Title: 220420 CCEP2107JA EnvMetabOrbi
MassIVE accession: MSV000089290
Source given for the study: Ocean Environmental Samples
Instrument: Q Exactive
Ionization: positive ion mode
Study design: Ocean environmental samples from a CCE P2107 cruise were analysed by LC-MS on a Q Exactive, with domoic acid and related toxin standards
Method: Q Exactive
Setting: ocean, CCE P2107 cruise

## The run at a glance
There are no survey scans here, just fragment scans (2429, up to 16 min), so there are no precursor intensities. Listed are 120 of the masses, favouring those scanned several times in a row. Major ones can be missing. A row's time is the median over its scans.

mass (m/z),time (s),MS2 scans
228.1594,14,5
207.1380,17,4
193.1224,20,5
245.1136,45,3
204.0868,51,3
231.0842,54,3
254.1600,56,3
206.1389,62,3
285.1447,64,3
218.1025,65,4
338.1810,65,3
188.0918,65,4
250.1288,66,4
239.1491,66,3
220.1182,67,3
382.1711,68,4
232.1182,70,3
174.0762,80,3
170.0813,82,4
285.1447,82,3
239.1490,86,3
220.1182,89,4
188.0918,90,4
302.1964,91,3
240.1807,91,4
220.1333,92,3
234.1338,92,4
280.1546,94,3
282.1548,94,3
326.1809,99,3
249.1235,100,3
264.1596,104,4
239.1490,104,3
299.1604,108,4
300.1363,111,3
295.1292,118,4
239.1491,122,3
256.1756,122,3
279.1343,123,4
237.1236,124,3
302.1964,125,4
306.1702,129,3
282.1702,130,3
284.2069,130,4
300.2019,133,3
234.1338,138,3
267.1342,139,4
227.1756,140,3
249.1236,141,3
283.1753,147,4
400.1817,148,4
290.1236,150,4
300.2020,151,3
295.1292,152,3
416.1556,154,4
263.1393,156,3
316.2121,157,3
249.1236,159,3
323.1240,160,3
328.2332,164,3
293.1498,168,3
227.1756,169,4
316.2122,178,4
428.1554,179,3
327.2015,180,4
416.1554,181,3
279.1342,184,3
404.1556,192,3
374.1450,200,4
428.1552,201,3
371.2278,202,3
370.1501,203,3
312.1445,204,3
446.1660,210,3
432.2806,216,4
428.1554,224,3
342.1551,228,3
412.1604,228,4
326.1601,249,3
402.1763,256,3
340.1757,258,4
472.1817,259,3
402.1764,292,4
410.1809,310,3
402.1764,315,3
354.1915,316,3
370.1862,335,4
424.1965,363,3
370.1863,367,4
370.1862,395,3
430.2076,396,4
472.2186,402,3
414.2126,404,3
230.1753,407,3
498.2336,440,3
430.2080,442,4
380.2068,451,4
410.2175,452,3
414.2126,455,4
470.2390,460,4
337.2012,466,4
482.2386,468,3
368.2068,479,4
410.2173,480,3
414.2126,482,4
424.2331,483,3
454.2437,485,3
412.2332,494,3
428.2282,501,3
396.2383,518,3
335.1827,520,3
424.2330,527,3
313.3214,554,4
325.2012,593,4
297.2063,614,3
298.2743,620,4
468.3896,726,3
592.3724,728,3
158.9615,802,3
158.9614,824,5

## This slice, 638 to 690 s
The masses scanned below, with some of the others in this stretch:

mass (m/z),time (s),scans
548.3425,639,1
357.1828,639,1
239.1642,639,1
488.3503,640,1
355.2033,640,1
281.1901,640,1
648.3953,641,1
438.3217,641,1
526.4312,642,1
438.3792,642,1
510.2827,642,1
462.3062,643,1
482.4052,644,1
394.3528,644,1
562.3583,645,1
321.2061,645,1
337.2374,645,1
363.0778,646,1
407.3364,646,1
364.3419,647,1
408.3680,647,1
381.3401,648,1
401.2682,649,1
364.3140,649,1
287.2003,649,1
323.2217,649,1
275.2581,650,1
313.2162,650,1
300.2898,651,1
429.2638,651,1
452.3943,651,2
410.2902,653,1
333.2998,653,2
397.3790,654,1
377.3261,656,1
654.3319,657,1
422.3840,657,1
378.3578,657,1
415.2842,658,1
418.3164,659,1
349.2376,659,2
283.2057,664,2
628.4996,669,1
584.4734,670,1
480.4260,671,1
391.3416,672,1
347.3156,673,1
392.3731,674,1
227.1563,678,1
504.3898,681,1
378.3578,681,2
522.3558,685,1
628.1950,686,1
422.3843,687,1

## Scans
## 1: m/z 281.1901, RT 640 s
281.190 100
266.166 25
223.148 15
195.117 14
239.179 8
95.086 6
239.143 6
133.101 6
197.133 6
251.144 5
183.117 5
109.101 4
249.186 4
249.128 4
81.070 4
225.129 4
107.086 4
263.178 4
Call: Ion formula C20H25O+; adduct and structure open.
Peak assignments: 81.070 C6H9+; 95.086 C7H11+; 107.086 C8H11+; 109.101 C8H13+; 133.101 C10H13+; 183.117 C14H15+ (loss of C6H10O); 195.117 C15H15+ (loss of C5H10O); 197.133 C15H17+ (loss of C5H8O); 223.148 C17H19+ (loss of C3H6O); 225.129 C16H17O+ (loss of C4H8); 239.143 C17H19O+ (loss of C3H6); 239.179 C18H23+ (loss of C2H2O); 251.144 C18H19O+ (loss of C2H6); 266.166 C19H22O+•; 281.190 C20H25O+ (precursor)

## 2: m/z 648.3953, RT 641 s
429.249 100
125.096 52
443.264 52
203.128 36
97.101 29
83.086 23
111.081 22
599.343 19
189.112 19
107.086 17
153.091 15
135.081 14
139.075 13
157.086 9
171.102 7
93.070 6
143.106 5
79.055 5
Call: Likely formula C32H54O12 ([M+NH4]+, ion C32H58NO12+).
Peak assignments: 79.055 C6H7+; 83.086 C6H11+; 93.070 C7H9+; 97.101 C7H13+; 107.086 C8H11+; 111.081 C7H11O+; 125.096 C8H13O+; 135.081 C9H11O+; 139.075 C8H11O2+; 143.106 C8H15O2+; 153.091 C9H13O2+; 157.086 C8H13O3+; 171.102 C9H15O3+; 189.112 C9H17O4+; 203.128 C10H19O4+; 429.249 C22H37O8+; 443.264 C23H39O8+; 599.343 C31H51O11+

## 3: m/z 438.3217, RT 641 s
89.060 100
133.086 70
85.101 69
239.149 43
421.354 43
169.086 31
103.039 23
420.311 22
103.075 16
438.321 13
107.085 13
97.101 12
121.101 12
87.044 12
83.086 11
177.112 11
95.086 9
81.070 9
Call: Ion formula C25H44NO5+; adduct and structure open.
Peak assignments: 81.070 C6H9+; 83.086 C6H11+; 85.101 C6H13+; 87.044 C4H7O2+; 95.086 C7H11+; 97.101 C7H13+; 103.039 C4H7O3+; 103.075 C5H11O2+; 107.085 C8H11+; 121.101 C9H13+; 169.086 C9H13O3+; 420.311 C25H42NO4+ (loss of H2O); 438.321 C25H44NO5+ (precursor)

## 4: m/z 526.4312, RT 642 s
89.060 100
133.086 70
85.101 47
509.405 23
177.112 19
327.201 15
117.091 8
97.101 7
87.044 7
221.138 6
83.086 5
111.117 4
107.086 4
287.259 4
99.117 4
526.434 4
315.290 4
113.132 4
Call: Likely formula C27H56O8 ([M+NH4]+, ion C27H60NO8+).
Peak assignments: 83.086 C6H11+; 85.101 C6H13+; 87.044 C4H7O2+; 97.101 C7H13+; 107.086 C8H11+; 111.117 C8H15+; 117.091 C6H13O2+; 287.259 C17H35O3+; 327.201 C14H31O8+; 509.405 C27H57O8+ (loss of NH3); 526.434 C27H60NO8+ (precursor)
Possible structures for C27H56O8 [M+NH4]+ (probability): CCCCCCCCCCCCCOCCOCCOCCOCCOCCOCCOCCO: 19%; CCCCCCCCCCCC(C)OCCOCCOCCOCCOCCOCCOCCO (in silico): 10%; other: 71%

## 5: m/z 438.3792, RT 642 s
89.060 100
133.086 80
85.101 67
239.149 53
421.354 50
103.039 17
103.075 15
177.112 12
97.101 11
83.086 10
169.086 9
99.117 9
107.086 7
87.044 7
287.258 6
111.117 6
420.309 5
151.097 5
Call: Likely formula C23H48O6 ([M+NH4]+, ion C23H52NO6+).
Peak assignments: 83.086 C6H11+; 85.101 C6H13+; 87.044 C4H7O2+; 97.101 C7H13+; 99.117 C7H15+; 103.039 C4H7O3+; 103.075 C5H11O2+; 107.086 C8H11+; 111.117 C8H15+; 151.097 C6H15O4+; 169.086 C9H13O3+; 239.149 C10H23O6+; 421.354 C23H49O6+ (loss of NH3)

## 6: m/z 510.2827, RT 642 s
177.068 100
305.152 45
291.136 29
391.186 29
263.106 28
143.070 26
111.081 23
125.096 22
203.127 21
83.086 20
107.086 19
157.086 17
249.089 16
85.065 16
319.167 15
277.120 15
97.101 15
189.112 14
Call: By mass alone: 157.086 C8H13O3+, 143.070 C7H11O3+, 125.096 C8H13O+, 111.081 C7H11O+, 107.086 C8H11+, 97.101 C7H13+, 85.065 C5H9O+, 83.086 C6H11+.

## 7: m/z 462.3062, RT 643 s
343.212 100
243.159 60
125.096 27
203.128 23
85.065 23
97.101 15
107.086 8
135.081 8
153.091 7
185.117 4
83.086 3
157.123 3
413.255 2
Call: Likely formula C23H40O8 ([M+NH4]+, ion C23H44NO8+). Likely class: Glycerolipids.
Peak assignments: 85.065 C5H9O+; 97.101 C7H13+; 107.086 C8H11+; 125.096 C8H13O+; 135.081 C9H11O+; 153.091 C9H13O2+; 203.128 C10H19O4+; 243.159 C13H23O4+; 343.212 C18H31O6+

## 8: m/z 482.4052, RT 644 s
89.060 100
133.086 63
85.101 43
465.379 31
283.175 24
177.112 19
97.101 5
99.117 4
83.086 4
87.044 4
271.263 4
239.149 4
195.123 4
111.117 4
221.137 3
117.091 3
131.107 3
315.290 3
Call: Likely formula C25H52O7 ([M+NH4]+, ion C25H56NO7+). Likely class: Organooxygen compounds.
Peak assignments: 83.086 C6H11+; 85.101 C6H13+; 87.044 C4H7O2+; 97.101 C7H13+; 99.117 C7H15+; 239.149 C10H23O6+; 283.175 C12H27O7+; 465.379 C25H53O7+ (loss of NH3)

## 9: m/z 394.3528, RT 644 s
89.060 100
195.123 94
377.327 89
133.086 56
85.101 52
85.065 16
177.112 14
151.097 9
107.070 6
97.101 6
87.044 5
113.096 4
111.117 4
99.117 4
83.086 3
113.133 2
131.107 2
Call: Likely formula C21H44O5 ([M+NH4]+, ion C21H48NO5+). Likely class: Organooxygen compounds.
Peak assignments: 85.065 C5H9O+; 85.101 C6H13+; 87.044 C4H7O2+; 97.101 C7H13+; 99.117 C7H15+; 107.070 C4H11O3+; 111.117 C8H15+; 113.096 C7H13O+; 151.097 C6H15O4+; 195.123 C8H19O5+; 377.327 C21H45O5+ (loss of NH3)
Possible structures for C21H44O5 [M+NH4]+ (probability): 2-[2-[2-(2-tridecoxyethoxy)ethoxy]ethoxy]ethanol, CCCCCCCCCCCCCOCCOCCOCCOCCO: 39%; 2-[2-[2-[2-(11-methyldodecoxy)ethoxy]ethoxy]ethoxy]ethanol, CC(C)CCCCCCCCCCOCCOCCOCCOCCO: 11%; CCCCCCCCCC(C)CCOCCOCCOCCOCCO (in silico): 3%; other: 47%

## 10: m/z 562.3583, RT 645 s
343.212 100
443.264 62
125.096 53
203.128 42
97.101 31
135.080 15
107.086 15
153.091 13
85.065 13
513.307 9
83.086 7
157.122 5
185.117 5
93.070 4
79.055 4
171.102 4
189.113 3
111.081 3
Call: Likely formula C28H48O10 ([M+NH4]+, ion C28H52NO10+).
Peak assignments: 83.086 C6H11+; 85.065 C5H9O+; 93.070 C7H9+; 97.101 C7H13+; 107.086 C8H11+; 125.096 C8H13O+; 135.080 C9H11O+; 153.091 C9H13O2+; 157.122 C9H17O2+; 185.117 C10H17O3+; 203.128 C10H19O4+; 343.212 C18H31O6+; 443.264 C23H39O8+; 513.307 C27H45O9+

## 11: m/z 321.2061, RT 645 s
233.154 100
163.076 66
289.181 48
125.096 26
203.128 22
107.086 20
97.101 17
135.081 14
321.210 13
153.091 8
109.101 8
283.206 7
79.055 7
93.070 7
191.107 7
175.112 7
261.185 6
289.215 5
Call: Likely formula C19H28O4 ([M+H]+, ion C19H29O4+).
Peak assignments: 79.055 C6H7+; 93.070 C7H9+; 97.101 C7H13+; 107.086 C8H11+; 109.101 C8H13+; 125.096 C8H13O+; 135.081 C9H11O+; 153.091 C9H13O2+; 163.076 C10H11O2+; 175.112 C12H15O+; 191.107 C12H15O2+; 203.128 C10H19O4+; 233.154 C15H21O2+ (loss of C4H8O2); 261.185 C17H25O2+ (loss of C2H4O2); 289.181 C18H25O3+ (loss of CH4O)

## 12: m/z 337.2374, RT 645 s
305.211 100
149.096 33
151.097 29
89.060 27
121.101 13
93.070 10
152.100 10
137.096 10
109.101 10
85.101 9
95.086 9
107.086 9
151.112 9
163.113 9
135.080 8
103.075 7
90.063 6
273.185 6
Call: Likely formula C20H32O4 ([M+H]+, ion C20H33O4+).
Peak assignments: 85.101 C6H13+; 93.070 C7H9+; 95.086 C7H11+; 103.075 C5H11O2+; 107.086 C8H11+; 109.101 C8H13+; 121.101 C9H13+; 135.080 C9H11O+; 137.096 C9H13O+; 149.096 C10H13O+; 151.097 C6H15O4+; 151.112 C10H15O+; 163.113 C11H15O+; 273.185 C18H25O2+; 305.211 C19H29O3+ (loss of CH4O)

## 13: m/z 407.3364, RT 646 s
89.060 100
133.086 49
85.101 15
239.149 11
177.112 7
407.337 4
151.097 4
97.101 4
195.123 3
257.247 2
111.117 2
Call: Laureth-5, C22H46O6, [M+H]+, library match (level 2). SMILES CCCCCCCCCCCCOCCOCCOCCOCCOCCO Chain, branch and double-bond positions are not determined.
Peak assignments: 85.101 C6H13+; 97.101 C7H13+; 111.117 C8H15+; 151.097 C6H15O4+; 195.123 C8H19O5+; 239.149 C10H23O6+; 407.337 C22H47O6+ (precursor)

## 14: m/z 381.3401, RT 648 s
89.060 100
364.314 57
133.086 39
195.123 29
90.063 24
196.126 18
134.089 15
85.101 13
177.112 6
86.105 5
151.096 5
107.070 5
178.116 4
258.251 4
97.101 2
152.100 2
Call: Neutral losses: NH3 to 364.314. By mass alone: 133.086 C6H13O3+, 89.060 C4H9O2+, 85.101 C6H13+.

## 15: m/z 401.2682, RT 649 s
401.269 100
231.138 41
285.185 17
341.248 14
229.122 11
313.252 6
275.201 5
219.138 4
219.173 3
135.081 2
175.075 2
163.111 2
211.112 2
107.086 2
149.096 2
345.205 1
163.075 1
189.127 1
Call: Ion formula C25H37O4+; adduct and structure open.
Peak assignments: 107.086 C8H11+; 135.081 C9H11O+; 149.096 C10H13O+; 163.111 C11H15O+; 175.075 C11H11O2+; 211.112 C15H15O+; 219.138 C14H19O2+; 229.122 C15H17O2+; 231.138 C15H19O2+; 275.201 C18H27O2+; 285.185 C19H25O2+; 313.252 C22H33O+ (loss of C3H4O3); 341.248 C23H33O2+ (loss of C2H4O2); 401.269 C25H37O4+ (precursor)

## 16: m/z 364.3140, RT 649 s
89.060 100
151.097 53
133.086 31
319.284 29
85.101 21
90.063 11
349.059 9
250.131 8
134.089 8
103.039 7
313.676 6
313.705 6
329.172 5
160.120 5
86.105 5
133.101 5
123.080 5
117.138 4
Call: Tentatively 3,6,9,12-Tetraoxatetracosan-1-ol, CCCCCCCCCCCCOCCOCCOCCOCCO or a related isomer (C20H42O5, [M+H]+). Likely class: Organooxygen compounds. What was isolated is the M+1 isotope of that ion.

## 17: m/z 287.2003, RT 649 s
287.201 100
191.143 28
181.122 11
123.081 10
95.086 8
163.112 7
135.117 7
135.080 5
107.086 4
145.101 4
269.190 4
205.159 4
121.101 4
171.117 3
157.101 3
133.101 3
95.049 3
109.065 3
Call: Ion formula C19H27O2+; adduct and structure open.
Peak assignments: 95.049 C6H7O+; 95.086 C7H11+; 107.086 C8H11+; 109.065 C7H9O+; 121.101 C9H13+; 123.081 C8H11O+; 133.101 C10H13+; 135.080 C9H11O+; 135.117 C10H15+; 145.101 C11H13+; 157.101 C12H13+; 163.112 C11H15O+; 171.117 C13H15+; 181.122 C11H17O2+; 191.143 C13H19O+ (loss of C6H8O); 205.159 C14H21O+ (loss of C5H6O); 269.190 C19H25O+ (loss of H2O); 287.201 C19H27O2+ (precursor)

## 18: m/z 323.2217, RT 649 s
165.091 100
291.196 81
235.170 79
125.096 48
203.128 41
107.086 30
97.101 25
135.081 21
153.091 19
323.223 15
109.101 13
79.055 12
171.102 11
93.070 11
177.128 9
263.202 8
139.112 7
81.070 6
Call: Likely formula C19H30O4 ([M+H]+, ion C19H31O4+).
Peak assignments: 79.055 C6H7+; 81.070 C6H9+; 93.070 C7H9+; 97.101 C7H13+; 107.086 C8H11+; 109.101 C8H13+; 125.096 C8H13O+; 135.081 C9H11O+; 139.112 C9H15O+; 153.091 C9H13O2+; 165.091 C10H13O2+; 171.102 C9H15O3+; 177.128 C12H17O+; 203.128 C10H19O4+; 235.170 C15H23O2+ (loss of C4H8O2); 263.202 C17H27O2+ (loss of C2H4O2); 291.196 C18H27O3+ (loss of CH4O); 323.223 C19H31O4+ (precursor)

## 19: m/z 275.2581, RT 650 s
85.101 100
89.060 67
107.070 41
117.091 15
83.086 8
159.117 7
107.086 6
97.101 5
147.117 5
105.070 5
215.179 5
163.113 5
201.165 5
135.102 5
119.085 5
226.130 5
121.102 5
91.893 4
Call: Likely formula C16H34O3 ([M+H]+, ion C16H35O3+).
Peak assignments: 83.086 C6H11+; 85.101 C6H13+; 97.101 C7H13+; 107.070 C4H11O3+; 107.086 C8H11+; 117.091 C6H13O2+; 121.102 C9H13+; 135.102 C6H15O3+

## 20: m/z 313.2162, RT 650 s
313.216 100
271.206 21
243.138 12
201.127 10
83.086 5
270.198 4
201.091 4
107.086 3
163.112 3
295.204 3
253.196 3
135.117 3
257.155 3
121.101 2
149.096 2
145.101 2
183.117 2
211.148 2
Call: Ion formula C21H29O2+; adduct and structure open.
Peak assignments: 83.086 C6H11+; 107.086 C8H11+; 121.101 C9H13+; 135.117 C10H15+; 145.101 C11H13+; 149.096 C10H13O+; 163.112 C11H15O+; 183.117 C14H15+; 201.091 C13H13O2+; 201.127 C14H17O+; 211.148 C16H19+; 243.138 C16H19O2+ (loss of C5H10); 253.196 C19H25+ (loss of C2H4O2); 257.155 C17H21O2+ (loss of C4H8); 270.198 C19H26O+•; 271.206 C19H27O+ (loss of C2H2O); 313.216 C21H29O2+ (precursor)

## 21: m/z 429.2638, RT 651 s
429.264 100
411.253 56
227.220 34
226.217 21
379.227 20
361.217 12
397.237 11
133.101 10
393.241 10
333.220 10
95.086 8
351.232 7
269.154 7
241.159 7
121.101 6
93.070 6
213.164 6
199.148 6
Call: Ion formula C26H37O5+; adduct and structure open.
Peak assignments: 93.070 C7H9+; 95.086 C7H11+; 121.101 C9H13+; 133.101 C10H13+; 199.148 C15H19+; 213.164 C16H21+; 241.159 C17H21O+; 269.154 C18H21O2+; 351.232 C24H31O2+ (loss of C2H6O3); 361.217 C25H29O2+; 379.227 C25H31O3+; 397.237 C25H33O4+ (loss of CH4O); 411.253 C26H35O4+ (loss of H2O); 429.264 C26H37O5+ (precursor)

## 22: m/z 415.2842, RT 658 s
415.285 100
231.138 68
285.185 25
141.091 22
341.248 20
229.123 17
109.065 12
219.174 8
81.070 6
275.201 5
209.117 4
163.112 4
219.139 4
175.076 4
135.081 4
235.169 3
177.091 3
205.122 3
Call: Ion formula C26H39O4+; adduct and structure open.
Peak assignments: 81.070 C6H9+; 109.065 C7H9O+; 135.081 C9H11O+; 141.091 C8H13O2+; 163.112 C11H15O+; 175.076 C11H11O2+; 177.091 C11H13O2+; 205.122 C13H17O2+; 209.117 C12H17O3+; 219.174 C15H23O+; 229.123 C15H17O2+; 231.138 C15H19O2+; 235.169 C15H23O2+; 275.201 C18H27O2+; 285.185 C19H25O2+; 341.248 C23H33O2+ (loss of C3H6O2); 415.285 C26H39O4+ (precursor)

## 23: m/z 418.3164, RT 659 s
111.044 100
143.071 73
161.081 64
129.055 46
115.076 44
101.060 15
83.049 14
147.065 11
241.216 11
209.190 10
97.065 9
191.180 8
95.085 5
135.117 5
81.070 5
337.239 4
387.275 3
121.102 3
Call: Likely formula C22H40O6 ([M+NH4]+, ion C22H44NO6+). Likely class: Fatty Acyls.
Peak assignments: 81.070 C6H9+; 83.049 C5H7O+; 95.085 C7H11+; 97.065 C6H9O+; 101.060 C5H9O2+; 111.044 C6H7O2+; 115.076 C6H11O2+; 129.055 C6H9O3+; 135.117 C10H15+; 143.071 C7H11O3+; 147.065 C6H11O4+; 161.081 C7H13O4+; 191.180 C14H23+; 209.190 C14H25O+; 241.216 C15H29O2+

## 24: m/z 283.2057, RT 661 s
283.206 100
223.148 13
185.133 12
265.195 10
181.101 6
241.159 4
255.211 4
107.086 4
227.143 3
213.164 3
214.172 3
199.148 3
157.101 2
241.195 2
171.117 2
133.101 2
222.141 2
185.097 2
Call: Ion formula C20H27O+; adduct and structure open.
Peak assignments: 107.086 C8H11+; 133.101 C10H13+; 157.101 C12H13+; 171.117 C13H15+; 181.101 C14H13+; 185.097 C13H13O+ (loss of C7H14); 185.133 C14H17+ (loss of C6H10O); 199.148 C15H19+ (loss of C5H8O); 213.164 C16H21+ (loss of C4H6O); 214.172 C16H22+•; 222.141 C17H18+•; 223.148 C17H19+ (loss of C3H8O); 227.143 C16H19O+ (loss of C4H8); 241.159 C17H21O+ (loss of C3H6); 241.195 C18H25+ (loss of C2H2O); 255.211 C19H27+ (loss of CO); 265.195 C20H25+ (loss of H2O); 283.206 C20H27O+ (precursor)

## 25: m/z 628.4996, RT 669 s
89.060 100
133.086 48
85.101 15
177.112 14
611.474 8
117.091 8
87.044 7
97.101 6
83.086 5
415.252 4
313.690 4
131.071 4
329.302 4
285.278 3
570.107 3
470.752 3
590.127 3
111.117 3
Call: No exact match. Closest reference: Polidocanol, CCCCCCCCCCCCOCCOCCOCCOCCOCCOCCOCCOCCOCCO ([M+NH4]+ 600.4681), shifted by +28.0313 (+C2H4). 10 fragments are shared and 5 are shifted. So [M+NH4]+ of C32H66O10. Probably C2H4 more (chain two carbons longer, or two methyls); the site is not known. The formula is firmer than the structure.
Peak assignments: 83.086 C6H11+; 85.101 C6H13+; 87.044 C4H7O2+; 89.060 C4H9O2+; 97.101 C7H13+; 111.117 C8H15+; 117.091 C6H13O2+; 131.071 C6H11O3+; 133.086 C6H13O3+; 177.112 C8H17O4+; 611.474 C32H67O10+ (loss of NH3)

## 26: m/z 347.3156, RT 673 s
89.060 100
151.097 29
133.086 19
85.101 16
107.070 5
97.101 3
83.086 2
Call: Ion formula C20H43O4+; adduct and structure open.
Peak assignments: 85.101 C6H13+; 107.070 C4H11O3+; 151.097 C6H15O4+

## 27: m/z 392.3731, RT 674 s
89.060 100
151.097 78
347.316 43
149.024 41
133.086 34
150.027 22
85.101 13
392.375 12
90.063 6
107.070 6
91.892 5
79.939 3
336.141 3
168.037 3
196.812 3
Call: Likely formula C22H46O4 ([M+NH4]+, ion C22H50NO4+). Likely class: Organooxygen compounds.
Peak assignments: 85.101 C6H13+; 107.070 C4H11O3+; 151.097 C6H15O4+; 347.316 C20H43O4+ (loss of C2H7N); 392.375 C22H50NO4+ (precursor)
Possible structures for C22H46O4 [M+NH4]+ (probability): 2-[2-(2-hexadecoxyethoxy)ethoxy]ethanol, CCCCCCCCCCCCCCCCOCCOCCOCCO: 50%; other: 50%

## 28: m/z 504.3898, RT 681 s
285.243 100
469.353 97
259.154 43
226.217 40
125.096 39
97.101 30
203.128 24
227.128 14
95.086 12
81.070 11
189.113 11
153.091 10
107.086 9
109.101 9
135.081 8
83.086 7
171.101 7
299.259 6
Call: Ion formula C27H54NO7+; adduct and structure open. Likely class: Glycerolipids.
Peak assignments: 81.070 C6H9+; 83.086 C6H11+; 95.086 C7H11+; 97.101 C7H13+; 107.086 C8H11+; 109.101 C8H13+; 125.096 C8H13O+; 135.081 C9H11O+; 153.091 C9H13O2+; 171.101 C9H15O3+; 189.113 C9H17O4+; 203.128 C10H19O4+; 226.217 C14H28NO+; 227.128 C12H19O4+; 259.154 C13H23O5+; 285.243 C17H33O3+; 299.259 C18H35O3+; 469.353 C27H49O6+ (loss of H2O + NH3)

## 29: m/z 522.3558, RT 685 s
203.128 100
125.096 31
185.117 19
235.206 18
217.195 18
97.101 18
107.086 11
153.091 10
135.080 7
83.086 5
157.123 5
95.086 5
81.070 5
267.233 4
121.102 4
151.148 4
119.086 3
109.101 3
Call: Ranked ion formulas (unconfirmed): C26H53NO7P+ 0.60. The first would be C26H52NO7P as [M+H]+. Assuming C26H53NO7P+: fragments: 267.233 C17H31O2+, 235.206 C16H27O+, 217.195 C16H25+, 203.128 C10H19O4+, 185.117 C10H17O3+, 157.123 C9H17O2+, 153.091 C9H13O2+, 135.080 C9H11O+, 125.096 C8H13O+, 107.086 C8H11+, 97.101 C7H13+, 95.086 C7H11+, 83.086 C6H11+, 81.070 C6H9+.

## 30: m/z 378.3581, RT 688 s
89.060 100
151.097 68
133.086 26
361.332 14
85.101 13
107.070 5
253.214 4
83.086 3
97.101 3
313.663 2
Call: Likely formula C21H44O4 ([M+NH4]+, ion C21H48NO4+). Likely class: Organooxygen compounds.
Peak assignments: 85.101 C6H13+; 107.070 C4H11O3+; 151.097 C6H15O4+; 361.332 C21H45O4+ (loss of NH3)
Possible structures for C21H44O4 [M+NH4]+ (probability): 2-[2-(2-pentadecoxyethoxy)ethoxy]ethanol, CCCCCCCCCCCCCCCOCCOCCOCCO: 62%; other: 38%

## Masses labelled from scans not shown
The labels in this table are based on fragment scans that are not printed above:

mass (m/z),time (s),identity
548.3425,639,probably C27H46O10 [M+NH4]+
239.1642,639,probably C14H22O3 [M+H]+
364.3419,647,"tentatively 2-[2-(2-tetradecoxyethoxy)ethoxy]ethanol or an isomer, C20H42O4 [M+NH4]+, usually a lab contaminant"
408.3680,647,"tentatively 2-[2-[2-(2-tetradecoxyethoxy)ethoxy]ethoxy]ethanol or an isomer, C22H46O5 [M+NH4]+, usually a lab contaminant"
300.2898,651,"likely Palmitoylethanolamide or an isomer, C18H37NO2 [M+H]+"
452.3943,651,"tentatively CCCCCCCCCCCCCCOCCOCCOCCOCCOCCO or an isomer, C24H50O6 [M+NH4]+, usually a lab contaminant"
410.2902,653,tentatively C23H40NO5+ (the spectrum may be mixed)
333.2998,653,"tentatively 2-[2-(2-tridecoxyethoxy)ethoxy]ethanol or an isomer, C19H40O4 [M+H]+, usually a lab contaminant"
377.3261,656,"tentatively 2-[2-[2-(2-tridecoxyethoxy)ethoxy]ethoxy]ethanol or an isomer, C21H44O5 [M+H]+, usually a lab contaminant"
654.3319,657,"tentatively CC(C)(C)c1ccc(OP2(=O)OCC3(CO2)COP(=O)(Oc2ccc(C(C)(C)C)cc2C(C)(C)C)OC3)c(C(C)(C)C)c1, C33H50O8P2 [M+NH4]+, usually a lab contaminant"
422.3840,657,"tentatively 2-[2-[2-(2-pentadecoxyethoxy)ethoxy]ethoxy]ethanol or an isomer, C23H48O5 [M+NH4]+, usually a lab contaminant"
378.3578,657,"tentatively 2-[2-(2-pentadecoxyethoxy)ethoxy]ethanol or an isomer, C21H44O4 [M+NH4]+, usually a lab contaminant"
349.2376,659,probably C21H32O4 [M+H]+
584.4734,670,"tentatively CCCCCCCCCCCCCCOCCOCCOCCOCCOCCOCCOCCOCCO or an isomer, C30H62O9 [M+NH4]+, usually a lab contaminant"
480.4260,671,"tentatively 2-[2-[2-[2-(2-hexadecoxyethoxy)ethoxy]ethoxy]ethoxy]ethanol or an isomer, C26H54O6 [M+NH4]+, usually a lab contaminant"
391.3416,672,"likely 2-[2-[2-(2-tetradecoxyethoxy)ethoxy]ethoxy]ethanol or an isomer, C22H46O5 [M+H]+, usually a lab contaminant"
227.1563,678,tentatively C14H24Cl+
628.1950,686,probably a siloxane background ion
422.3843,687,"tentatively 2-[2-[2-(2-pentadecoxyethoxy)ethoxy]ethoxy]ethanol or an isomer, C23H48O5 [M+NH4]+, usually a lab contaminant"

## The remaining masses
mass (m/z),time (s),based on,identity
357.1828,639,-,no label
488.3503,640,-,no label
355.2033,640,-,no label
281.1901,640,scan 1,C20H25O+
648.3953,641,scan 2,probably C32H54O12 [M+NH4]+
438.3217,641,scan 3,C25H44NO5+
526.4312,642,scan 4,probably C27H56O8 [M+NH4]+
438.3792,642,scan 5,probably C23H48O6 [M+NH4]+
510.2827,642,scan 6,no label
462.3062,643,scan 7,probably C23H40O8 [M+NH4]+
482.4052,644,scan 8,probably C25H52O7 [M+NH4]+
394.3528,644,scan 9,probably C21H44O5 [M+NH4]+
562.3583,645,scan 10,probably C28H48O10 [M+NH4]+
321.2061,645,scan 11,probably C19H28O4 [M+H]+
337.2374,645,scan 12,probably C20H32O4 [M+H]+
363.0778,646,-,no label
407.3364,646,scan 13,"putatively Laureth-5 or an isomer, C22H46O6 [M+H]+, usually a lab contaminant"
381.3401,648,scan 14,no label
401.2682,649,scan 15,C25H37O4+
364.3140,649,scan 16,perhaps an isotope peak of C20H43O5+
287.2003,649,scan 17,C19H27O2+
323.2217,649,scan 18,probably C19H30O4 [M+H]+
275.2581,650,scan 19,probably C16H34O3 [M+H]+
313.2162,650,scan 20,C21H29O2+
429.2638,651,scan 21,C26H37O5+
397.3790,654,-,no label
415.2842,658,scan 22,C26H39O4+
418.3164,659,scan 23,probably C22H40O6 [M+NH4]+
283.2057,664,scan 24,C20H27O+
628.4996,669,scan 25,probably C32H66O10 [M+NH4]+
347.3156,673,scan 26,C20H43O4+
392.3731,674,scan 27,probably C22H46O4 [M+NH4]+
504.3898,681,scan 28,C27H54NO7+
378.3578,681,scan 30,probably C21H44O4 [M+NH4]+
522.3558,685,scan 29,no label